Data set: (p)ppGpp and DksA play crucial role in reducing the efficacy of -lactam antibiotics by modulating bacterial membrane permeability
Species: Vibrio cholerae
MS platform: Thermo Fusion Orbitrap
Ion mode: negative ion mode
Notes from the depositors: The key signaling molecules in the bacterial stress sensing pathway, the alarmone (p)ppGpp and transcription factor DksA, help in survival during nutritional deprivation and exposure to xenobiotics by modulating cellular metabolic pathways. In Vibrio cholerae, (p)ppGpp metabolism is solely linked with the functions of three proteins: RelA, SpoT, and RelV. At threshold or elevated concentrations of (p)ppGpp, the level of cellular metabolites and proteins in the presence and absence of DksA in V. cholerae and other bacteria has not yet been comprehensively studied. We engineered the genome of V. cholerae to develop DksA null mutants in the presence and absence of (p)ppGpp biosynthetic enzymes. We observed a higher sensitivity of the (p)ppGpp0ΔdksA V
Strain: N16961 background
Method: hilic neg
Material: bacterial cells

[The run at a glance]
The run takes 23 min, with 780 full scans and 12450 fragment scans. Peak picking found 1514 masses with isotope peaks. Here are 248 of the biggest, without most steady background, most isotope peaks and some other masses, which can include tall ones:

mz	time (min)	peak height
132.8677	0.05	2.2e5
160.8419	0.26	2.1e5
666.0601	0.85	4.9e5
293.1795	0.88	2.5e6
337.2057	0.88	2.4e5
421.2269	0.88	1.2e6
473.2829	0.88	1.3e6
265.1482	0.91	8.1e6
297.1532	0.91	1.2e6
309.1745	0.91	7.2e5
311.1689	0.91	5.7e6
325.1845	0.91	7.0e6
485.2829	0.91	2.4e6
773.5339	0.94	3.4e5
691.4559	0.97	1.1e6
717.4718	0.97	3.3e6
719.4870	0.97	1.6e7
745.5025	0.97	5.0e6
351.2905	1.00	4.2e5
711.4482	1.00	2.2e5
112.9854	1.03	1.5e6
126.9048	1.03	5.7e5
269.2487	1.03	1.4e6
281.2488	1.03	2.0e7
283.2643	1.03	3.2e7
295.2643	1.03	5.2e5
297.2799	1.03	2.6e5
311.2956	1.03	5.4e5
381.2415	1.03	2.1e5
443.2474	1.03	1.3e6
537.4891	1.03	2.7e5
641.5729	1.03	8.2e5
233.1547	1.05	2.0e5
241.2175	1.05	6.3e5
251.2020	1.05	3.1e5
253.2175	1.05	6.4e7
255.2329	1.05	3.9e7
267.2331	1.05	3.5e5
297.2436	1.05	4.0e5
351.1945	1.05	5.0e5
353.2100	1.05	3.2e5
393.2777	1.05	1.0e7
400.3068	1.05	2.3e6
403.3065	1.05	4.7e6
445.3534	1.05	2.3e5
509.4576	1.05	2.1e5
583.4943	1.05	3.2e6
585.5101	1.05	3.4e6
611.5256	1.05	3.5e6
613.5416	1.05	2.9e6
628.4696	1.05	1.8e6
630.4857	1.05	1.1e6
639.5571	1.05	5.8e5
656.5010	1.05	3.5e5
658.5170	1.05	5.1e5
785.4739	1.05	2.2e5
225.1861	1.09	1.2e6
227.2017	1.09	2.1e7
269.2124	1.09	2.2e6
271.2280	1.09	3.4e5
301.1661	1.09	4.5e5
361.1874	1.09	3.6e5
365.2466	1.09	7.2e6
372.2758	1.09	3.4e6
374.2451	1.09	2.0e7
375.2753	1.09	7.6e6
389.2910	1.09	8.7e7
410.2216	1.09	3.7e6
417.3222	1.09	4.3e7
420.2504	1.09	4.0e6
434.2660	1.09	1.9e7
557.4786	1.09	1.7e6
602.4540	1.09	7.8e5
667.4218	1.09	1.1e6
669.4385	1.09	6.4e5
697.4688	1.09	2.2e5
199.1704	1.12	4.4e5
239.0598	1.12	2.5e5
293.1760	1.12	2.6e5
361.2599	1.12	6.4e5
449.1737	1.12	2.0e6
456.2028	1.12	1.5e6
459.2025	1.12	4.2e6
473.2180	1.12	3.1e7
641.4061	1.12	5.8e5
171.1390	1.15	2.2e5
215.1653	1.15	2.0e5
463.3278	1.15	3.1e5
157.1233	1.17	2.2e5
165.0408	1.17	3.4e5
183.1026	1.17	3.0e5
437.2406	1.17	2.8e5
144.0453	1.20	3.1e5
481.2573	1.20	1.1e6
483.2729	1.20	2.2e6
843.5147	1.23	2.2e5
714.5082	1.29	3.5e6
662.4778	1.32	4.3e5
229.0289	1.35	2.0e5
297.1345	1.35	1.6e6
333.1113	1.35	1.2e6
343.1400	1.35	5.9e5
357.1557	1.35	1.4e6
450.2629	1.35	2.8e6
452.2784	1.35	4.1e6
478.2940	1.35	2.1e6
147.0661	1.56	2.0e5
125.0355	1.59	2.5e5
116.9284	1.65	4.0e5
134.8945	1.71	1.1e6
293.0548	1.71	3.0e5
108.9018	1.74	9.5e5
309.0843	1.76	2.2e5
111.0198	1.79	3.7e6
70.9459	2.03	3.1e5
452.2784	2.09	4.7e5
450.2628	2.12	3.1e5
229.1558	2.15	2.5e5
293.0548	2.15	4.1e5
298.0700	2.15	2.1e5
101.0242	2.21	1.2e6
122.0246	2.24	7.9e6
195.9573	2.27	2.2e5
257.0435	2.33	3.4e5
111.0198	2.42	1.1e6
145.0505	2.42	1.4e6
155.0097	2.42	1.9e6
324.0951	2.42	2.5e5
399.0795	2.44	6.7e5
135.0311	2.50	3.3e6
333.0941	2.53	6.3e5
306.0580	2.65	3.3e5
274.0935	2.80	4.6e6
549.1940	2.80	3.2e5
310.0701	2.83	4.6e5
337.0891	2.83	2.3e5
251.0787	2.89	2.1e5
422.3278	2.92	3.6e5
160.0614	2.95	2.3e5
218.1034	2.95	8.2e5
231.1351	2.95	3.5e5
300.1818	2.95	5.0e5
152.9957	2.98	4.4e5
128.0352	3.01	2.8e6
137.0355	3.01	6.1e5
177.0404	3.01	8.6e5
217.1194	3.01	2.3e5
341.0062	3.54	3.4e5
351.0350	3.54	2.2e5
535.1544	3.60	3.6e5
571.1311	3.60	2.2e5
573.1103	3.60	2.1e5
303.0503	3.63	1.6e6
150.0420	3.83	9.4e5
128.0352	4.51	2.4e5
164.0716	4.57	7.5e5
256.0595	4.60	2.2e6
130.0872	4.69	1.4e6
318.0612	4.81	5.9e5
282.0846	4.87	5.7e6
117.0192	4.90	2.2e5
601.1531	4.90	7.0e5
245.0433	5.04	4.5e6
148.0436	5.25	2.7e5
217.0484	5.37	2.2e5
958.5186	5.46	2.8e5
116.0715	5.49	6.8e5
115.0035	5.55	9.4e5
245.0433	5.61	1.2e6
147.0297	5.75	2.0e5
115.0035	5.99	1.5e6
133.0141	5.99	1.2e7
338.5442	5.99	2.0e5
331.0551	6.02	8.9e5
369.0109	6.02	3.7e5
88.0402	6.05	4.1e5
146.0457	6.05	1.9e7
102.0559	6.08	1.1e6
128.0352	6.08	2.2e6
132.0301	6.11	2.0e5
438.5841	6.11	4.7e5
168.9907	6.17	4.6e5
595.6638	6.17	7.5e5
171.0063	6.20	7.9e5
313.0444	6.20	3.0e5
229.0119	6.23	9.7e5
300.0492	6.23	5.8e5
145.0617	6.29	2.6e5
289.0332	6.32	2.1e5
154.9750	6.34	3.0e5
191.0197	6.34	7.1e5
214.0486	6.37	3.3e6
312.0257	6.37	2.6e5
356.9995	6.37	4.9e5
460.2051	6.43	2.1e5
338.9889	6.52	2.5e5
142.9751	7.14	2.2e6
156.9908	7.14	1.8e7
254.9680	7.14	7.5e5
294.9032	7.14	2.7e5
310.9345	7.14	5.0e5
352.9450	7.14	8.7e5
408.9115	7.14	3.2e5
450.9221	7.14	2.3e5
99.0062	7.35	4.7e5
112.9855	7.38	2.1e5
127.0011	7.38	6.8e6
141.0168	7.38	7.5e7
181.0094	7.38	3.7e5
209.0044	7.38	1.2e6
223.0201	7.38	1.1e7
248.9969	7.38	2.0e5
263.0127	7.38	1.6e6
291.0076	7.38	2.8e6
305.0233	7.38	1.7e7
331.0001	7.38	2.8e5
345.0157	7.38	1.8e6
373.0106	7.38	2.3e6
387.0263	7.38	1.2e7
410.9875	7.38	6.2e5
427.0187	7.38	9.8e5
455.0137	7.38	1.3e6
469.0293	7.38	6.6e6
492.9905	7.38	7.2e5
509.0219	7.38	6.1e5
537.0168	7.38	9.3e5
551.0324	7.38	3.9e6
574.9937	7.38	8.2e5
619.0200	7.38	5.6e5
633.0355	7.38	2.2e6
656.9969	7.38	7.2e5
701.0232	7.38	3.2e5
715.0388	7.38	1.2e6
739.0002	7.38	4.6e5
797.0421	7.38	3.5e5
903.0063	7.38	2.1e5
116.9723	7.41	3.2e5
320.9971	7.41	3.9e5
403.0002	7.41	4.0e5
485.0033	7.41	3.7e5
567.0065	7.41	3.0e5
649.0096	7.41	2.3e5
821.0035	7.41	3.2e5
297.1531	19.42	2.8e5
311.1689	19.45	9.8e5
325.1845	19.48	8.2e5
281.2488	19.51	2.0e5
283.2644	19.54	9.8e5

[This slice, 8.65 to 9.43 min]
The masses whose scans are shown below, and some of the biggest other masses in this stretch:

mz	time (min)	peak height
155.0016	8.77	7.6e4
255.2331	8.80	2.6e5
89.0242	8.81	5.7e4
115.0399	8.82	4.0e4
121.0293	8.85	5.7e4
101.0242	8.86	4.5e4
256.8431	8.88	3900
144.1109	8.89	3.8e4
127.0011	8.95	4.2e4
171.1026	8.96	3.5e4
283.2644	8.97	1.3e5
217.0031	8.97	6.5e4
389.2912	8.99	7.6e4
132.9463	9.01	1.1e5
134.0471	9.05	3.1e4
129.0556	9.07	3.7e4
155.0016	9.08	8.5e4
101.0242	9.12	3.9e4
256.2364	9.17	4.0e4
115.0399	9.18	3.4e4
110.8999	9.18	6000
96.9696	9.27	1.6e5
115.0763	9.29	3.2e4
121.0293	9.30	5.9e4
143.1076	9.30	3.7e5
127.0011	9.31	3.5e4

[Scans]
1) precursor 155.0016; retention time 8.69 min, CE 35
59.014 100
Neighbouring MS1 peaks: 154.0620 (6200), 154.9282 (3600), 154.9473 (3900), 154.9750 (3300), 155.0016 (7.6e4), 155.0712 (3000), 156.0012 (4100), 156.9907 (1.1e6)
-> Tentative composition C3H7O5S-. The call may need more than this one scan. Estimated probability 0.84.
Annotated peaks:
- 59.014 C2H3O2- loss of CH4O3S
Candidates for C3H8O5S [M-H]-, with the chance of each:
- LLQ, O=S(=O)(O)CC(O)CO 0.45
- 2,2-dihydroxypropane-1-sulfonic acid, CC(O)(O)CS(=O)(=O)O 0.03
- not listed 0.52

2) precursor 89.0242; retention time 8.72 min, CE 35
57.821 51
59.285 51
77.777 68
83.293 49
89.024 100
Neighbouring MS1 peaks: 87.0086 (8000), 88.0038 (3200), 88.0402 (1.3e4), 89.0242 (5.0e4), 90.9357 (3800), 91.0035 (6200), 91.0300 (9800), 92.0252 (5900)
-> Ion formula C3H5O3-; adduct and structure open. A better scan would help confirm this. Some main peaks are unassigned, so the spectrum may be mixed.

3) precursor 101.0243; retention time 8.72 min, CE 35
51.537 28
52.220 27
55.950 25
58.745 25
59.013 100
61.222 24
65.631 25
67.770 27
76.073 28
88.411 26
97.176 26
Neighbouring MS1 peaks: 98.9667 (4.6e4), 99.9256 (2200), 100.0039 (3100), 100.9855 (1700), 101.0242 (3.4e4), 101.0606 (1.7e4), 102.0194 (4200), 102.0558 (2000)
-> Ion formula C4H5O3-; adduct and structure open. Some main peaks are unassigned, so the spectrum may be mixed.

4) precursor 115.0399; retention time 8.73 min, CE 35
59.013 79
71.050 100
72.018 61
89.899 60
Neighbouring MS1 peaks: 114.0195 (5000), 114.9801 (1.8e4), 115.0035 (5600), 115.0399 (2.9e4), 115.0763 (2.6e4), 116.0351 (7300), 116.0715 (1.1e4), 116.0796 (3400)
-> C5H7O3-; most likely C5H8O3 as [M-H]-. No structure assigned. Estimated probability 0.77. The spectrum may be mixed.
Annotated peaks:
- 71.050 C4H7O- loss of CO2
- 59.013 C2H3O2- loss of C3H4O
Candidates for C5H8O3 [M-H]-, with the chance of each:
- 5-oxopentanoate, O=CCCCC(=O)O 0.25
- 4-hydroxypent-2-enoic acid, CC(O)C=CC(=O)O 0.13
- 3-Oxopentanoic acid, CCC(=O)CC(=O)O 0.06
- alpha-Ketoisovaleric acid, CC(C)C(=O)C(=O)O 0.04
- not listed 0.52

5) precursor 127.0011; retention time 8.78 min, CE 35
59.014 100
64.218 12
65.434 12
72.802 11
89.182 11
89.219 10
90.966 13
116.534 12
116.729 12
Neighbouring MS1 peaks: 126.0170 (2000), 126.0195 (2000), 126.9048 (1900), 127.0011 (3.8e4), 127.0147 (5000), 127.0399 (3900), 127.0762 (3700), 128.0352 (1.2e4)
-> Ion formula C3H4NaO4-; adduct and structure open. This ion alone may not settle the call. Estimated probability 0.90.
Annotated peaks:
- 59.014 C2H3O2- loss of CHNaO2

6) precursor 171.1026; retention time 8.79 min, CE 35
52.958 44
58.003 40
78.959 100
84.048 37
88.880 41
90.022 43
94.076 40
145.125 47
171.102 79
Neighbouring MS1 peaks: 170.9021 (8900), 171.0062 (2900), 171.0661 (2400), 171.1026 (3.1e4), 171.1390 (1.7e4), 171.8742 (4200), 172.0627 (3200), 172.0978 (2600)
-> Tentative composition C9H15O3-. Some main peaks are unassigned, so the spectrum may be mixed. The spectrum may be mixed.

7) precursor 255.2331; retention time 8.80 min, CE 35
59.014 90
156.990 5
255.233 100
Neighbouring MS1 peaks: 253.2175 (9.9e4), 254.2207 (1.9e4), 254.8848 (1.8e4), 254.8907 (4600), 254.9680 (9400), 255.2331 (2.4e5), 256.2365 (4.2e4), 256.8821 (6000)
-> C16H31O2-; most likely C16H32O2 as [M-H]-. No structure assigned. Estimated probability 0.87.
Annotated peaks:
- 255.233 C16H31O2- (precursor)
- 59.014 C2H3O2- loss of C14H28
Candidates for C16H32O2 [M-H]-, with the chance of each:
- Tetradecyl acetate, CCCCCCCCCCCCCCOC(C)=O 0.13
- not listed 0.87

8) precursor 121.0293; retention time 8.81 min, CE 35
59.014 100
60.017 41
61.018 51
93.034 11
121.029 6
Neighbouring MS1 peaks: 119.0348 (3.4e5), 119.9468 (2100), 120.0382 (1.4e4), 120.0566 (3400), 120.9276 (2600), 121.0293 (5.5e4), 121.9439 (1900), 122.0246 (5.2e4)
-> C7H5O2-; most likely C7H6O2 as [M-H]-. No structure assigned.

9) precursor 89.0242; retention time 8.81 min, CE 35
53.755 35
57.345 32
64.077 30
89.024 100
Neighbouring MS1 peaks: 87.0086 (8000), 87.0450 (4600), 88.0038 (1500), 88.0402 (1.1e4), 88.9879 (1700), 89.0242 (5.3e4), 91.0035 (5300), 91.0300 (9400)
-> Ion formula C3H5O3-; adduct and structure open. A better scan would help confirm this.

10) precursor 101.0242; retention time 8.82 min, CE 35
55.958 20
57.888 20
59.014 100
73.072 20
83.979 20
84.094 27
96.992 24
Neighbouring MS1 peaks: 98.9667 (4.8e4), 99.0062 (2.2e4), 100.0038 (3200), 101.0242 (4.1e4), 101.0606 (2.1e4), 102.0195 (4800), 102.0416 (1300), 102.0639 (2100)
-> Tentative composition C4H5O3-. Some main peaks are unassigned, so the spectrum may be mixed.

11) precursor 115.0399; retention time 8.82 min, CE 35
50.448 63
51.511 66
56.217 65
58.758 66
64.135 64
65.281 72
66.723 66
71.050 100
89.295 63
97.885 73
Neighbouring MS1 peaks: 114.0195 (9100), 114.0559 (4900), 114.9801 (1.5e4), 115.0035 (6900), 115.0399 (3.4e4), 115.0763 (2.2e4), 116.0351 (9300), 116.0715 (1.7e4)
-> Ion formula C5H7O3-; adduct and structure open. A better scan would help confirm this. Some main peaks are unassigned, so the spectrum may be mixed. The spectrum may be mixed.

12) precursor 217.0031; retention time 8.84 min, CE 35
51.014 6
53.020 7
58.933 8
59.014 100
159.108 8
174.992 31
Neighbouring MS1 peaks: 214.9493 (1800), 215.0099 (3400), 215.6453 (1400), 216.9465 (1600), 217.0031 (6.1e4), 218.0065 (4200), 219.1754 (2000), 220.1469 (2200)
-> Neutral losses: C2H2O to 174.992. No formula scored well. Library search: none.

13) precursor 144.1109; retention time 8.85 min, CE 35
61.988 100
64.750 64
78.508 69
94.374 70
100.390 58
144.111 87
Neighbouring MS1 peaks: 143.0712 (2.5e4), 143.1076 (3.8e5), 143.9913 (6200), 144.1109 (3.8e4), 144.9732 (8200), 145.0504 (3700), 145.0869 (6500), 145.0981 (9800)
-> Tentative composition C8H15O2-. The selected precursor is its M+1 isotope peak.

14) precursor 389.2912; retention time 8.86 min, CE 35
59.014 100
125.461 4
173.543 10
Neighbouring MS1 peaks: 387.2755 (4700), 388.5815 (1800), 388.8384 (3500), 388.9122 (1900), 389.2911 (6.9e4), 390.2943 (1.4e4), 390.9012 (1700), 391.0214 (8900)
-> Ion formula C21H41O6-; adduct and structure open. Estimated probability 0.92.
Annotated peaks:
- 59.014 C2H3O2-

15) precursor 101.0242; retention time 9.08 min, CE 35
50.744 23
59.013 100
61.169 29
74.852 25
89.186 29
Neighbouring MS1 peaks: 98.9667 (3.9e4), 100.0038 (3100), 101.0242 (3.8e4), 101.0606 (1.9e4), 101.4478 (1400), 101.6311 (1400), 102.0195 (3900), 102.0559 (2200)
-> Ion formula C4H5O3-; adduct and structure open. A better scan would help confirm this. Some main peaks are unassigned, so the spectrum may be mixed.

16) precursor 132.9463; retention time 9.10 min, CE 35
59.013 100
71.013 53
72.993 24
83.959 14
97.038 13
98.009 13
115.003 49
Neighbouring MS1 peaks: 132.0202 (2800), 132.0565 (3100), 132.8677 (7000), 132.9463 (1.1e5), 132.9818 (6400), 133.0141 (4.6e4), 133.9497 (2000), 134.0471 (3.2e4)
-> No formula scored well. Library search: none.

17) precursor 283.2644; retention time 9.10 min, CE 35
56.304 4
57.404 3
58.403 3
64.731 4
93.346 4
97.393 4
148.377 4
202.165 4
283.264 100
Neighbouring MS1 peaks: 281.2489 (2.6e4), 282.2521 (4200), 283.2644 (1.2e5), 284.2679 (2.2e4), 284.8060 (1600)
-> Tentative composition C18H35O2-. A better scan would help confirm this.

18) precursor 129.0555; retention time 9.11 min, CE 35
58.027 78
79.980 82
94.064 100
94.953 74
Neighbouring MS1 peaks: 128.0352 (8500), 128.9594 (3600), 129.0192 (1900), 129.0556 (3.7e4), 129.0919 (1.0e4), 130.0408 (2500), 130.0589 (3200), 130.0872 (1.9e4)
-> Ion formula C6H9O3-; adduct and structure open. A better scan would help confirm this. Some main peaks are unassigned, so the spectrum may be mixed.

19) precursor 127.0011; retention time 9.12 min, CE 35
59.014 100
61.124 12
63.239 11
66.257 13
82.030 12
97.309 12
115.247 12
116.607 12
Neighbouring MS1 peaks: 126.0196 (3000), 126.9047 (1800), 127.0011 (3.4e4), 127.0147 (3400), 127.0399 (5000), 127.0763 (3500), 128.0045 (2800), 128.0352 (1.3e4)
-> C3H4NaO4-; most likely C3H6O4 as [M+Na-2H]-. No structure assigned. This ion alone may not settle the call. Estimated probability 0.79.
Annotated peaks:
- 59.014 C2H3O2- loss of CHNaO2

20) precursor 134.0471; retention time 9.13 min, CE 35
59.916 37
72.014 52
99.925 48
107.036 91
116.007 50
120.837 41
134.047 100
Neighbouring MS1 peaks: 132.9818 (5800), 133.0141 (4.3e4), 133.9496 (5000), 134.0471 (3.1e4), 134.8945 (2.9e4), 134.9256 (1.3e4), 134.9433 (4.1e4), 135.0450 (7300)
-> Ion formula C5H4N5-; adduct and structure open. Some main peaks are unassigned, so the spectrum may be mixed.

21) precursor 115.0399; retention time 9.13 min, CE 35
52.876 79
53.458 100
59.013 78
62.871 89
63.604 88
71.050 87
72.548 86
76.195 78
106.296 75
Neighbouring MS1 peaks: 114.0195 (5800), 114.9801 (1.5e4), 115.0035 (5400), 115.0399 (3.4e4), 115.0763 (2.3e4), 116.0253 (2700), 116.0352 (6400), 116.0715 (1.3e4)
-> C5H7O3-; most likely C5H8O3 as [M-H]-. No structure assigned. Some main peaks are unassigned, so the spectrum may be mixed. The spectrum may be mixed.

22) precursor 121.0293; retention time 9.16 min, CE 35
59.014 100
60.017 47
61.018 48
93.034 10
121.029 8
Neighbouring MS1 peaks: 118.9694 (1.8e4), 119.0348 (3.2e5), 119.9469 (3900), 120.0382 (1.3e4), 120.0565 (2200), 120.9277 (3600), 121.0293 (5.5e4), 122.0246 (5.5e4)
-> C7H5O2-; most likely C7H6O2 as [M-H]-. No structure assigned.

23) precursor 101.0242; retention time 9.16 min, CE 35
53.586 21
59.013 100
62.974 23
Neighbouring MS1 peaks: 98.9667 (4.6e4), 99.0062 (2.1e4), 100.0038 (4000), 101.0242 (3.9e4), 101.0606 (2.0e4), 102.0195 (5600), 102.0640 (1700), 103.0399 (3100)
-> Ion formula C4H5O3-; adduct and structure open. A better scan would help confirm this. Estimated probability 0.98.
Annotated peaks:
- 59.013 C2H3O2- loss of C2H2O

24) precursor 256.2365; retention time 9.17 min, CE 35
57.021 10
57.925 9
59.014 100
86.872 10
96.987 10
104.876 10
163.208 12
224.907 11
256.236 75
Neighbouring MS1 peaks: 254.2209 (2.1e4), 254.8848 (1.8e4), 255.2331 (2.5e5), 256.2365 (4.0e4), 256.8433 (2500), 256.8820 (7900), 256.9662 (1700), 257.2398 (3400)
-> C16H31O2-; most likely C16H32O2 as [M-H]-. No structure assigned. Estimated probability 0.88. Class: Fatty Acyls. The selected precursor is its M+1 isotope peak.

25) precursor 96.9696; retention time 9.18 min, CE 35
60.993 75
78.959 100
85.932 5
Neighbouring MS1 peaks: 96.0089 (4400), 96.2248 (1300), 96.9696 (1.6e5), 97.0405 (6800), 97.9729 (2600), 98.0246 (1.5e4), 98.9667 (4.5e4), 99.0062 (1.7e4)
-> Tentative composition CH2ClO3-. A better scan would help confirm this. Estimated probability 0.83.
Annotated peaks:
- 78.959 CClO2- loss of H2O
- 60.993 CHO3- loss of HCl
Candidates, with the chance of each:
- chloromethanetriol, OC(O)(O)Cl as [M-H]- 0.25
- Carbonic acid, O=C(O)O as [M+Cl]- 0.06
- not listed 0.69

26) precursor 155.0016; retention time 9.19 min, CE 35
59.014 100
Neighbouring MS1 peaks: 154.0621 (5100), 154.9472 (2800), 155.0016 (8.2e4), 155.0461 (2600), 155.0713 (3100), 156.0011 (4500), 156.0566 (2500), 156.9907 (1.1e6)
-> Tentative composition C3H7O5S-. The call may need more than this one scan. Estimated probability 0.84.
Annotated peaks:
- 59.014 C2H3O2- loss of CH4O3S
Candidates for C3H8O5S [M-H]-, with the chance of each:
- LLQ, O=S(=O)(O)CC(O)CO 0.45
- 2,2-dihydroxypropane-1-sulfonic acid, CC(O)(O)CS(=O)(=O)O 0.03
- not listed 0.52

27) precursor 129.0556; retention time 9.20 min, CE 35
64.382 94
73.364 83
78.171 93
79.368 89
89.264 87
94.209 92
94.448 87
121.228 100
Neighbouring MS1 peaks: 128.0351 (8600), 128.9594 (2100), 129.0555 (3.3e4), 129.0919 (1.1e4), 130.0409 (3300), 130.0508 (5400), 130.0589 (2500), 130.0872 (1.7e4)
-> Tentative composition C6H9O3-. A better scan would help confirm this. Some main peaks are unassigned, so the spectrum may be mixed.

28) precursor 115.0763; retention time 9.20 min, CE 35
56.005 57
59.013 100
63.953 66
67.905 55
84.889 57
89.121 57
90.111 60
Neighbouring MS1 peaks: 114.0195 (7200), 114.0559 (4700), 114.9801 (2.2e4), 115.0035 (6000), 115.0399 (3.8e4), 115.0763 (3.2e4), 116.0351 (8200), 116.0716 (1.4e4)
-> Tentative composition C6H11O2-. Some main peaks are unassigned, so the spectrum may be mixed. The spectrum may be mixed.

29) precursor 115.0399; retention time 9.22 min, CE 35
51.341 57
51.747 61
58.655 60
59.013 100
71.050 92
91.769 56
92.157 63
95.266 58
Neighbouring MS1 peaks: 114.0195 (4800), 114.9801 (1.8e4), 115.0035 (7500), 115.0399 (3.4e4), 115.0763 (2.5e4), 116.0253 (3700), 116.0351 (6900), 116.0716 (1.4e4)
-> C5H7O3-; most likely C5H8O3 as [M-H]-. No structure assigned. Some main peaks are unassigned, so the spectrum may be mixed. The spectrum may be mixed.

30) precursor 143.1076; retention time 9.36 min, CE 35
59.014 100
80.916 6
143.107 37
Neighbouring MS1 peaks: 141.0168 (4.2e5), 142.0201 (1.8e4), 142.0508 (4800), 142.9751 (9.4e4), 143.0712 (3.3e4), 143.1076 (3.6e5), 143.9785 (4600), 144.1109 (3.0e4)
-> C8H15O2-; most likely C8H16O2 as [M-H]-. No structure assigned. Estimated probability 0.95.
Annotated peaks:
- 143.107 C8H15O2- (precursor)
- 59.014 C2H3O2- loss of C6H12
Candidates for C8H16O2 [M-H]-, with the chance of each:
- Hexyl acetate, CCCCCCOC(C)=O 0.25
- not listed 0.75

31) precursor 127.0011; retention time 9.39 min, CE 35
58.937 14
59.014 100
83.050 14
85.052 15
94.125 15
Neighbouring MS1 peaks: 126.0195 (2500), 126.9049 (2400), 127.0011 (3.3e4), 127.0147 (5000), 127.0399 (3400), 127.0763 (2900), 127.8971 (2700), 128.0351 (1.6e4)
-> Ion formula C3H4NaO4-; adduct and structure open. This ion alone may not settle the call. Estimated probability 0.92.
Annotated peaks:
- 59.014 C2H3O2- loss of CHNaO2

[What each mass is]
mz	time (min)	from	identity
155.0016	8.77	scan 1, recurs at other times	tentatively C3H7O5S- (perhaps background, or a peak's tail)
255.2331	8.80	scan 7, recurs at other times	probably C16H32O2 [M-H]- (perhaps background, or a peak's tail)
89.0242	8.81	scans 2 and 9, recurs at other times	probably C3H5O3- (the spectrum may be mixed) (perhaps background, or a peak's tail)
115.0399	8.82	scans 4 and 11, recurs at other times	probably C5H8O3 [M-H]- (the spectrum may be mixed) (perhaps background, or a peak's tail)
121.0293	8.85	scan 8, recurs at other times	probably C7H6O2 [M-H]- (perhaps background, or a peak's tail)
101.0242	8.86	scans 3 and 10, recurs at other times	probably C4H5O3- (the spectrum may be mixed) (perhaps background, or a peak's tail)
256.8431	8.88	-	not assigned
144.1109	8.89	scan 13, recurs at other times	perhaps an isotope peak of C8H15O2- (perhaps background, or a peak's tail)
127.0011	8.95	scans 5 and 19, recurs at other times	probably C3H6O4 [M+Na-2H]- (perhaps background, or a peak's tail)
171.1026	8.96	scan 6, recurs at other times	tentatively C9H15O3- (the spectrum may be mixed) (perhaps background, or a peak's tail)
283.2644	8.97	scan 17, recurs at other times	tentatively C18H35O2- (perhaps background, or a peak's tail)
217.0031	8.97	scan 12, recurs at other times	not assigned (perhaps background, or a peak's tail)
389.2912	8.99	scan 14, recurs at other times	C21H41O6- (perhaps background, or a peak's tail)
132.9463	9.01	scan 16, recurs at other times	not assigned (perhaps background, or a peak's tail)
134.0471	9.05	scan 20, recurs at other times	probably C5H4N5- (the spectrum may be mixed) (perhaps background, or a peak's tail)
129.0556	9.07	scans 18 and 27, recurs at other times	probably C6H9O3- (the spectrum may be mixed) (perhaps background, or a peak's tail)
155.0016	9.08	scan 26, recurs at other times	tentatively C3H7O5S- (perhaps background, or a peak's tail)
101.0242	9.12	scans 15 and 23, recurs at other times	probably C4H5O3- (the spectrum may be mixed) (perhaps background, or a peak's tail)
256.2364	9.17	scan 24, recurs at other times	perhaps an isotope peak of C16H31O2- (perhaps background, or a peak's tail)
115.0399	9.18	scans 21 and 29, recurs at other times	probably C5H8O3 [M-H]- (the spectrum may be mixed) (perhaps background, or a peak's tail)
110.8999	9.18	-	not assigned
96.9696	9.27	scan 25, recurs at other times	tentatively CH2ClO3- (perhaps background, or a peak's tail)
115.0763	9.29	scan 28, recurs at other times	tentatively C6H11O2- (the spectrum may be mixed) (perhaps background, or a peak's tail)
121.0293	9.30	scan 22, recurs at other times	probably C7H6O2 [M-H]- (perhaps background, or a peak's tail)
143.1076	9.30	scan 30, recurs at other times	probably C8H16O2 [M-H]- (perhaps background, or a peak's tail)
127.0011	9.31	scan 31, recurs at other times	probably C3H4NaO4- (perhaps background, or a peak's tail)